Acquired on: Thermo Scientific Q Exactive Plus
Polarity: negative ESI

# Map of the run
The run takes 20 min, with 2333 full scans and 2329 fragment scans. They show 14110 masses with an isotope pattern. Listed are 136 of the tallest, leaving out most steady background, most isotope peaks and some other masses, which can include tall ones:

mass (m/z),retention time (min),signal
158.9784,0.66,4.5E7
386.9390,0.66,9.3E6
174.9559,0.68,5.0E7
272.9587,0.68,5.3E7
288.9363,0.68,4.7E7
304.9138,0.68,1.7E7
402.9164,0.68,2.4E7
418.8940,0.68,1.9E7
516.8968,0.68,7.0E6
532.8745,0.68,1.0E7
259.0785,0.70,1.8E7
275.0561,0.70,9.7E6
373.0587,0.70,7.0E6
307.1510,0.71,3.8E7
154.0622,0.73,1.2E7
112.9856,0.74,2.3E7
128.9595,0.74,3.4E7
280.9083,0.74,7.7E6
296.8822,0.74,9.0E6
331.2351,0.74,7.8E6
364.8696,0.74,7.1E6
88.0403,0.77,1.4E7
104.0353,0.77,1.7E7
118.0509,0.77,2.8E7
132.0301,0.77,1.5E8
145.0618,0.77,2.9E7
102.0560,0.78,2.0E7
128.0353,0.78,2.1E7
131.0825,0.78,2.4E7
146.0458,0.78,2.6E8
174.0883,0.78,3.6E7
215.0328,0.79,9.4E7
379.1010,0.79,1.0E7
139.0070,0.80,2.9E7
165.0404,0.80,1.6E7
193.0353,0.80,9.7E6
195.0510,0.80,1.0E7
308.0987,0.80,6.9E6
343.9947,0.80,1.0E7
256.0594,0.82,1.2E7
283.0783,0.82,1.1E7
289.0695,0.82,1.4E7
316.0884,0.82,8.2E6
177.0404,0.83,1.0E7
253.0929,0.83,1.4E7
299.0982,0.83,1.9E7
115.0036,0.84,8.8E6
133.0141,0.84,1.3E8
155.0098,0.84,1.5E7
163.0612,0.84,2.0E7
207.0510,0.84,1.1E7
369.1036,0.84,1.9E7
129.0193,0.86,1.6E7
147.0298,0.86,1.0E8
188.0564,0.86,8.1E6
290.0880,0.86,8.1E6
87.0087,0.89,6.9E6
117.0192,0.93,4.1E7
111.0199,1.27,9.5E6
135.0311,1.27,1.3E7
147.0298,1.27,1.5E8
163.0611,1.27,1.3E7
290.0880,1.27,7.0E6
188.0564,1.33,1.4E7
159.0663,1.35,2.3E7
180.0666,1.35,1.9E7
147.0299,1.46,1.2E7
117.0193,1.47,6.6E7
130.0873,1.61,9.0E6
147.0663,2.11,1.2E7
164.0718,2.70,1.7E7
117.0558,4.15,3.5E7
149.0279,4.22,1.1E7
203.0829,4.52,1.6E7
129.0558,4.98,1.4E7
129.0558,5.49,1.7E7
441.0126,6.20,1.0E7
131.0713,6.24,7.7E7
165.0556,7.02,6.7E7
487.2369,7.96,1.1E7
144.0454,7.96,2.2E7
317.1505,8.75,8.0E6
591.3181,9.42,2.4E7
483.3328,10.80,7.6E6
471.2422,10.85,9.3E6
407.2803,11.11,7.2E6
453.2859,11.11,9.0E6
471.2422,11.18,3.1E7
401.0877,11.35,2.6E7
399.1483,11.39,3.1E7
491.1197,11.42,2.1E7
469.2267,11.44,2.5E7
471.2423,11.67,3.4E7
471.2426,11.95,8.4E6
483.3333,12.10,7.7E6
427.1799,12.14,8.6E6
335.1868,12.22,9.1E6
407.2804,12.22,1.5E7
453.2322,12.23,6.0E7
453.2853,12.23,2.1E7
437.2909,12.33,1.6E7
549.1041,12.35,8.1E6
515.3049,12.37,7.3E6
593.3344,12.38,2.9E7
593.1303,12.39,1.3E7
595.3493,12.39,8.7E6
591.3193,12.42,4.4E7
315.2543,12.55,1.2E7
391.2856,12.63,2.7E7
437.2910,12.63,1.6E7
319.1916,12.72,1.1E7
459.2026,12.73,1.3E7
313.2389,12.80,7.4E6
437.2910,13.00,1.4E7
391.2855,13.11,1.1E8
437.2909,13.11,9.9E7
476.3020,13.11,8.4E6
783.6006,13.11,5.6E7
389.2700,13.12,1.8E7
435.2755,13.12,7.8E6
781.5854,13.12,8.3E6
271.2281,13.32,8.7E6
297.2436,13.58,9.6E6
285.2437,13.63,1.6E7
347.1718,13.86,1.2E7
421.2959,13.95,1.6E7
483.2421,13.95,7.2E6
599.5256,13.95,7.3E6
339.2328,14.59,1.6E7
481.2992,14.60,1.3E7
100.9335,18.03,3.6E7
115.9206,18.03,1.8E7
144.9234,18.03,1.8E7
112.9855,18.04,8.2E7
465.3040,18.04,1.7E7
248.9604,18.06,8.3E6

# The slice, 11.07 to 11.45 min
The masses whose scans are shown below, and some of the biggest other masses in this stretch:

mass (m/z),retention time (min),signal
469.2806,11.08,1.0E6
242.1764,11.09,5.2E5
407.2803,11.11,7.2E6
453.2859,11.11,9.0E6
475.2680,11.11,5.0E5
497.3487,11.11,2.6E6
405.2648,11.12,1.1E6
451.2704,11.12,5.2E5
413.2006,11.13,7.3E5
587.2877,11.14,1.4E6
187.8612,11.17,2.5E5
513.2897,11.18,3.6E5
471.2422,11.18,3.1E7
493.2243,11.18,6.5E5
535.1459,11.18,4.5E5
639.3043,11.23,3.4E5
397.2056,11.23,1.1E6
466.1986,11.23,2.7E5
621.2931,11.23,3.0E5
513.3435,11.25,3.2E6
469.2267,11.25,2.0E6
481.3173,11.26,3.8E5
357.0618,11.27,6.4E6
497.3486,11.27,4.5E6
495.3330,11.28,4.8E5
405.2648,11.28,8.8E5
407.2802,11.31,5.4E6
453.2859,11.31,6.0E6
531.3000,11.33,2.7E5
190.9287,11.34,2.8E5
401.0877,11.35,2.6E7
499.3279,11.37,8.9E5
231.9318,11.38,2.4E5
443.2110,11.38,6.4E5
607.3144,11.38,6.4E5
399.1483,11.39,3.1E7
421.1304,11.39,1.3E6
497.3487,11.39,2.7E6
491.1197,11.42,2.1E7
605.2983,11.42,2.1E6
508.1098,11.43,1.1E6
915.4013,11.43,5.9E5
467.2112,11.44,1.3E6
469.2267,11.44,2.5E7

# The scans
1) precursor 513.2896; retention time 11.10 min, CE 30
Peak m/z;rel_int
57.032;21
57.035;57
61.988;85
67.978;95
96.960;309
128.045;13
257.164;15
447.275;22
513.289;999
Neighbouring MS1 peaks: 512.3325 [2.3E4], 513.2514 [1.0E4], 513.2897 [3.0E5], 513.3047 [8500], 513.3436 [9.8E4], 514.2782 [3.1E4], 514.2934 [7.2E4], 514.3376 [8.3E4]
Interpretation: The ion is C27H45O7S-. Confidence 0.96. Class: Steroids and steroid derivatives. This scan alone may not settle the call.
Peak assignments:
  57.035 C3H5O-
  96.960 HO4S-
  447.275 C26H39O6-
  513.289 C27H45O7S- (precursor)

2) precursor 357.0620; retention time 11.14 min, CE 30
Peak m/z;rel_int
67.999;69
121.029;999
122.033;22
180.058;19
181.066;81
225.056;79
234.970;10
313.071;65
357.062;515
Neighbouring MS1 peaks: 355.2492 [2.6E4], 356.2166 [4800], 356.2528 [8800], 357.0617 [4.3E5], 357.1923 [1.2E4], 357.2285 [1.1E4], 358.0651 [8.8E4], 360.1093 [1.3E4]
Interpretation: Likely formula C18H14O8 ([M-H]-, ion C18H13O8-). Confidence 0.98.
Peak assignments:
  121.029 C7H5O2-
  181.066 C13H9O- (C5H4O7 lost)
  225.056 C14H9O3- (C4H4O5 lost)
  313.071 C17H13O6- (CO2 lost)
  357.062 C18H13O8- (precursor)

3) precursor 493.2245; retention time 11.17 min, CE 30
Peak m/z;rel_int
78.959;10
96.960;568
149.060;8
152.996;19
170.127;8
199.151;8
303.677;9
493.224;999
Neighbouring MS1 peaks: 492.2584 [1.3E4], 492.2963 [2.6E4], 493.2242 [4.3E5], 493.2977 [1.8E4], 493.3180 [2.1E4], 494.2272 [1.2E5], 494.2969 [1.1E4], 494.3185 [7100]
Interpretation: [M+Na-2H]- of C24H40O7S; a weak lead is Ursodeoxycholic acid 3-sulfate, CC(CCC(=O)O)C1CCC2C3C(O)CC4CC(OS(=O)(=O)O)CCC4(C)C3CCC12C or something close to it. Confidence 0.65. Class: Steroids and steroid derivatives. This ion alone may not settle the call.
Peak assignments:
  96.960 HO4S-
  493.224 C24H38NaO7S- (precursor)

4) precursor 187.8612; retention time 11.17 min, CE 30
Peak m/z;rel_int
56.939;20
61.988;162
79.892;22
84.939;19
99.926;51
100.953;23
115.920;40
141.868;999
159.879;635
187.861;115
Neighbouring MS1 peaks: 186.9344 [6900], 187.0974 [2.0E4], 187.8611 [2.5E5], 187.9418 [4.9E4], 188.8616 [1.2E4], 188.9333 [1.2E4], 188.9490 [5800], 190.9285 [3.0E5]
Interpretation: Reads as inorganic or metal-containing ion. Confidence 0.80.

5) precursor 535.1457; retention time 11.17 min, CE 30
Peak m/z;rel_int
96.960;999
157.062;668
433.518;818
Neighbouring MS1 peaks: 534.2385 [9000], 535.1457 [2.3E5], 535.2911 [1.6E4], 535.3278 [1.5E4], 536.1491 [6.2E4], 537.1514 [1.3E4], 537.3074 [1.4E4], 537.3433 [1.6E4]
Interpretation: Best ion formula, uncertain: C25H27O13-. This scan alone may not settle the call. Much of the strong signal is not assigned to this ion.

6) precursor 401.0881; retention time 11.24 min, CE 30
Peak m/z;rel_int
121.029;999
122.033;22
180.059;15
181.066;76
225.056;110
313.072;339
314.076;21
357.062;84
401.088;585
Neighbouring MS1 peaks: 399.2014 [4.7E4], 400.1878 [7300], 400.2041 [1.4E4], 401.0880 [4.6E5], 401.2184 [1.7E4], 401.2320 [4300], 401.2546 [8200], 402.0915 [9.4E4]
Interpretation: Best ion formula, uncertain: C20H17O9-. Confidence 0.66.
Peak assignments:
  121.029 C7H5O2-
  181.066 C13H9O-
  225.056 C14H9O3- (C6H8O6 lost)
  313.072 C17H13O6- (C3H4O3 lost)
  357.062 C18H13O8- (C2H4O lost)
  401.088 C20H17O9- (precursor)
Chance of each structure for C20H18O9 [M-H]-:
  0.34 O=C(O)c1ccc(C(=O)OCCOC(=O)c2ccc(C(=O)OCCO)cc2)cc1
  0.08 O=C(O)c1ccc(C(=O)OCCOCCOC(=O)c2ccc(C(=O)O)cc2)cc1
  0.58 something else

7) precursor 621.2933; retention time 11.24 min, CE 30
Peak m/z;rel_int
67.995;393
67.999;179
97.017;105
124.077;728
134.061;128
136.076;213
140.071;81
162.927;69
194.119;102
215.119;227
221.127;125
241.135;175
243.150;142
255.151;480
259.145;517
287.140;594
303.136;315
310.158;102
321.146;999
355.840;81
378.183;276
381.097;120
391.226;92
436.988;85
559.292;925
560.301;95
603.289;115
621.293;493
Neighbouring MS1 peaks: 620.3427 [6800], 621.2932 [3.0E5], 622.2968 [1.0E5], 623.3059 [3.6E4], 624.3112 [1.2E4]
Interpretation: Likely formula C33H42N4O8 ([M-H]-, ion C33H41N4O8-). Confidence 0.97. Class: Tetrapyrroles and derivatives.
Peak assignments:
  97.017 C4H3NO2-•
  124.077 C7H10NO-
  134.061 C8H8NO-
  136.076 C8H10NO-
  140.071 C7H10NO2-
  194.119 C11H16NO2-
  215.119 C13H15N2O-
  241.135 C15H17N2O-
  243.150 C15H19N2O-
  255.151 C16H19N2O-
  259.145 C15H19N2O2-
  287.140 C16H19N2O3-
  310.158 C20H22O3-•
  321.146 C16H21N2O5-
  381.097 C21H17O7-
  559.292 C32H39N4O5- (CH2O3 lost)
  621.293 C33H41N4O8- (precursor)

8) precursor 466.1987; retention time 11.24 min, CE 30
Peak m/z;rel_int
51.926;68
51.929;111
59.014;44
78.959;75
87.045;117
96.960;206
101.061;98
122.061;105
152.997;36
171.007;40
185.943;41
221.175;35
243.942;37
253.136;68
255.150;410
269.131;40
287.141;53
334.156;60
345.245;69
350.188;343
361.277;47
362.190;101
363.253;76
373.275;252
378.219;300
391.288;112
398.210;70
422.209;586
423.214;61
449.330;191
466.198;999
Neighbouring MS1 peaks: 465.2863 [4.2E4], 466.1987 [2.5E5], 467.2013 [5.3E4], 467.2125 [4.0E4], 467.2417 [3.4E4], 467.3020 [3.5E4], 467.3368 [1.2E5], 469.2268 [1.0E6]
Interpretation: Likely formula C25H29N3O6 ([M-H]-, ion C25H28N3O6-). Confidence 0.96.
Peak assignments:
  59.014 C2H3O2-
  87.045 C4H7O2-
  101.061 C5H9O2-
  122.061 C7H8NO-
  255.150 C16H19N2O-
  334.156 C20H20N3O2- (C5H8O4 lost)
  350.188 C21H24N3O2- (C4H4O4 lost)
  362.190 C24H26O3-•
  378.219 C23H28N3O2- (C2O4 lost)
  422.209 C24H28N3O4- (CO2 lost)
  466.198 C25H28N3O6- (precursor)

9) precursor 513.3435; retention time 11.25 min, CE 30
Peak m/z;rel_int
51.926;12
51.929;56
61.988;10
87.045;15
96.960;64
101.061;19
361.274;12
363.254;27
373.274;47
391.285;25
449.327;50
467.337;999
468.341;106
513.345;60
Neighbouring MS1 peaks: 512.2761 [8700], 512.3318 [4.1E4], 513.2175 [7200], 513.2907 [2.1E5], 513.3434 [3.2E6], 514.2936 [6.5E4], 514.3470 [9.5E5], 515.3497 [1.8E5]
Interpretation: The ion is C28H49O8-. Confidence 1.00. Class: Steroids and steroid derivatives.
Peak assignments:
  449.327 C27H45O5- (CH2O2 + H2O lost)
  467.337 C27H47O6- (CH2O2 lost)
  513.345 C28H49O8- (precursor)

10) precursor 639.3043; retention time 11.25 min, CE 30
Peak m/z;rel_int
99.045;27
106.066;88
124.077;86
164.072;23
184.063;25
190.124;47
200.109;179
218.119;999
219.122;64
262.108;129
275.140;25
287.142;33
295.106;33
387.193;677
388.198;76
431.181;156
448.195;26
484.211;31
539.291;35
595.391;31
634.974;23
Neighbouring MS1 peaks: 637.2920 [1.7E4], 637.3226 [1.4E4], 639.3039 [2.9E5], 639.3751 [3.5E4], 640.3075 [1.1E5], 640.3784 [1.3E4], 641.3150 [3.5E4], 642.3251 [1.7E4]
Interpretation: Best ion formula, uncertain: C33H43N4O9-. This ion alone may not settle the call. Confidence 0.79.
Peak assignments:
  106.066 C7H8N-
  124.077 C7H10NO-
  190.124 C12H16NO-
  200.109 C13H14NO-
  218.119 C13H16NO2-
  262.108 C14H16NO4-
  387.193 C21H27N2O5-
  431.181 C22H27N2O7-

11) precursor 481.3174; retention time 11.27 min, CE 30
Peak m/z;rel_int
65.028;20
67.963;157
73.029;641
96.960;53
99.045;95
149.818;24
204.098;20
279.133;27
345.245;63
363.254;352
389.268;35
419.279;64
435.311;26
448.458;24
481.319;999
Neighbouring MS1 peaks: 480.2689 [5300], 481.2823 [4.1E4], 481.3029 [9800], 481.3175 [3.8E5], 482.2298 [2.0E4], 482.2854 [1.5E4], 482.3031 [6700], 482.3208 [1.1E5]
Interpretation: Likely formula C27H46O7 ([M-H]-, ion C27H45O7-). Confidence 0.93. Class: Steroids and steroid derivatives.
Peak assignments:
  73.029 C3H5O2-
  99.045 C5H7O2-
  363.254 C22H35O4- (C5H10O3 lost)
  419.279 C25H39O5- (C2H6O2 lost)
  435.311 C26H43O5- (CH2O2 lost)
  481.319 C27H45O7- (precursor)
Chance of each structure for C27H46O7 [M-H]-:
  0.04 CC(O)C1CCC2(O)C3CCC4CC(OCC5OC(O)CC(O)C5O)CCC4(C)C3CCC12C
  0.03 CC(C(=O)O)C(O)CC(O)C(C)C1CCC2C3C(O)CC4CC(O)CCC4(C)C3CC(O)C12C (in silico)
  0.03 CC(CCC(O)C(C)C(=O)O)C1CCC2C3C(O)CC4CC(O)CC(O)C4(C)C3CC(O)C12C
  0.90 something else

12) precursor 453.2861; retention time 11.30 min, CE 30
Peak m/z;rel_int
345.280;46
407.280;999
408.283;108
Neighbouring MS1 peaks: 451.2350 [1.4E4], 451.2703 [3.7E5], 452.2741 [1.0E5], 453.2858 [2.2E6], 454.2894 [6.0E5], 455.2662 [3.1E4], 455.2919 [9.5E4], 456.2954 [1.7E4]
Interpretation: The ion is C25H41O7-. Confidence 0.99. Class: Steroids and steroid derivatives.
Peak assignments:
  345.280 C23H37O2- (C2H4O5 lost)
  407.280 C24H39O5- (CH2O2 lost)

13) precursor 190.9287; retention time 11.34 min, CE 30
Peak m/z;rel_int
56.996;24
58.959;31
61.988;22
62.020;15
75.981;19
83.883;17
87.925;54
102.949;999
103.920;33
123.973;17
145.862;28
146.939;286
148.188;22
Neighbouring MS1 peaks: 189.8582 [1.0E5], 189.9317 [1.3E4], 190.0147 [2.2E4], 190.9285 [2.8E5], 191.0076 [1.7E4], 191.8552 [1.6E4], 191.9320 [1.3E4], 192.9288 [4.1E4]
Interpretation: Reads as inorganic or metal-containing ion. Confidence 0.80.

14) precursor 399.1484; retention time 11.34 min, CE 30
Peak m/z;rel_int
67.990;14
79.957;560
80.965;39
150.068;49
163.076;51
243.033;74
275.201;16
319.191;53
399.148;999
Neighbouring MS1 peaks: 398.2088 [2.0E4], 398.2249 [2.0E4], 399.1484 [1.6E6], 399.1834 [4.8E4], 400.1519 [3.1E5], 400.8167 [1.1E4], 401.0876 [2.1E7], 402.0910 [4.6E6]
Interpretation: Likely formula C19H28O7S ([M-H]-, ion C19H27O7S-). Confidence 0.98. Class: Benzopyrans.
Peak assignments:
  80.965 HO3S-
  163.076 C10H11O2-
  243.033 C10H11O5S- (C9H16O2 lost)
  319.191 C19H27O4- (SO3 lost)
  399.148 C19H27O7S- (precursor)
Chance of each structure for C19H28O7S [M-H]-:
  0.23 Cc1c(C)c2c(c(C)c1OS(=O)(=O)O)CCC(C)(CCCC(C)C(=O)O)O2 (in silico)
  0.77 something else

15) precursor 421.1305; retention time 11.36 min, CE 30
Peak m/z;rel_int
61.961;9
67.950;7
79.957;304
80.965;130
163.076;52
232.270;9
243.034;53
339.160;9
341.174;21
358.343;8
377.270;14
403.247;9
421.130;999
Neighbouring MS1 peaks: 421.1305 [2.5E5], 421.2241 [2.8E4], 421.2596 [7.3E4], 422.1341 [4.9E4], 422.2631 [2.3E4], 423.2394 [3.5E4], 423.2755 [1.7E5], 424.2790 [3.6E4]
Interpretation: Comes out with scan 14, and the two masses fit one molecule, C19H28O7S, as [M-H]- there and [M+Na-2H]- here. That would make the ion C19H26NaO7S-.
Peak assignments:
  80.965 HO3S-
  163.076 C10H11O2-
  341.174 C19H26NaO4- (SO3 lost)
  421.130 C19H26NaO7S- (precursor)

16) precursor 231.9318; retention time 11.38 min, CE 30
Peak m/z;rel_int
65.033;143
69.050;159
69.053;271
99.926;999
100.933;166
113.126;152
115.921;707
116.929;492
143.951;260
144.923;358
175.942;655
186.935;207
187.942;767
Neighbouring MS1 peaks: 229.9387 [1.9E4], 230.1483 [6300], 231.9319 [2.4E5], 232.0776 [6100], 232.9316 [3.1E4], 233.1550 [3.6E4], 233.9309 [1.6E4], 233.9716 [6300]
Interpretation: Reads as inorganic or metal-containing ion. Confidence 0.80.

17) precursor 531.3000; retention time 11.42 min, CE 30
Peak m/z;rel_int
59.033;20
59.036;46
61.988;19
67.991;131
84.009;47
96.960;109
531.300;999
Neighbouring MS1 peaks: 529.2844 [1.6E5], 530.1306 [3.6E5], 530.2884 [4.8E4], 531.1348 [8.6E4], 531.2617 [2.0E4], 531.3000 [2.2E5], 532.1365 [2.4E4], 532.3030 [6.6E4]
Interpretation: Best ion formula, uncertain: C27H47O8S-. This ion alone may not settle the call. Confidence 0.75.
Peak assignments:
  67.991 C3O2-•
  96.960 HO4S-
  531.300 C27H47O8S- (precursor)

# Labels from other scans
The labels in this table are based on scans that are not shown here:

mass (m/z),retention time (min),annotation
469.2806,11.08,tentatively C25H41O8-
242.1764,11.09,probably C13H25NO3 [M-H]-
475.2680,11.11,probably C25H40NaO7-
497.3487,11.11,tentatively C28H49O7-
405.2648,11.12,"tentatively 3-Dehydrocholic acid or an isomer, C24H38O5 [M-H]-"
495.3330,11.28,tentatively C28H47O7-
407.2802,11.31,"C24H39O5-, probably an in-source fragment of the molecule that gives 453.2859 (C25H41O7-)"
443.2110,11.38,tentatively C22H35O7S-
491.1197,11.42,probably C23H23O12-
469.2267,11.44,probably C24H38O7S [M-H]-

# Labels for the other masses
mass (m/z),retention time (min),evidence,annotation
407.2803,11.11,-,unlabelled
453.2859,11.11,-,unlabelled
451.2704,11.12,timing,probably [M+HCOO]- of the molecule that gives 405.2648 (tentatively 3-Dehydrocholic acid or an isomer)
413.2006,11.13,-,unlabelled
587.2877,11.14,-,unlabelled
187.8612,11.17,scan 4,probably an inorganic or metal-containing ion
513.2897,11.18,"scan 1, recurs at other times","probably C27H45O7S- (perhaps background, or a peak's tail)"
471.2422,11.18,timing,probably [M-H]- of the molecule that gives 493.2243 (tentatively Ursodeoxycholic acid 3-sulfate or an isomer)
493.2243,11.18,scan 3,"tentatively Ursodeoxycholic acid 3-sulfate or an isomer, C24H40O7S [M+Na-2H]-"
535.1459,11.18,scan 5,tentatively C25H27O13- (the spectrum may be mixed)
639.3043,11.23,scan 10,tentatively C33H43N4O9-
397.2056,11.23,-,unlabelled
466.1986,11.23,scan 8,probably C25H29N3O6 [M-H]-
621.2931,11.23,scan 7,probably C33H42N4O8 [M-H]-
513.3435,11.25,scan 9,C28H49O8-
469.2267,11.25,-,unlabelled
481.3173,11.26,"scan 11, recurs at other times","probably C27H46O7 [M-H]- (perhaps background, or a peak's tail)"
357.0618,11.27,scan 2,probably C18H14O8 [M-H]-
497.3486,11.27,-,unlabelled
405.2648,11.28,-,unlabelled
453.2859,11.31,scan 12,C25H41O7-
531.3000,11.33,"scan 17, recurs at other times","tentatively C27H47O8S- (perhaps background, or a peak's tail)"
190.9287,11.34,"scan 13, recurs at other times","probably an inorganic or metal-containing ion (perhaps background, or a peak's tail)"
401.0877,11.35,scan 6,tentatively C20H17O9-
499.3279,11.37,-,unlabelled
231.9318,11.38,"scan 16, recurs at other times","probably an inorganic or metal-containing ion (perhaps background, or a peak's tail)"
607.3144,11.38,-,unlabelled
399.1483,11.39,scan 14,probably C19H28O7S [M-H]-
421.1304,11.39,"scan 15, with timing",probably [M+Na-2H]- of the molecule that gives 399.1483 (C19H28O7S)
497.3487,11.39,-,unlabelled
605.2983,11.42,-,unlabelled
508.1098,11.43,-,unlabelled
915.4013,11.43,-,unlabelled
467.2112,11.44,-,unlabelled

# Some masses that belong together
- At 11.12 min, 2 masses probably come from one molecule, tentatively 3-Dehydrocholic acid or an isomer (C24H38O5): 405.2648 [M-H]- and 451.2704 [M+HCOO]-.
- At 11.18 min, 2 masses probably come from one molecule, tentatively Ursodeoxycholic acid 3-sulfate or an isomer (C24H40O7S): 493.2243 [M+Na-2H]- and 471.2422 [M-H]-.
- At 11.39 min, 2 masses probably come from one molecule, C19H28O7S: 399.1483 [M-H]- and 421.1304 [M+Na-2H]-.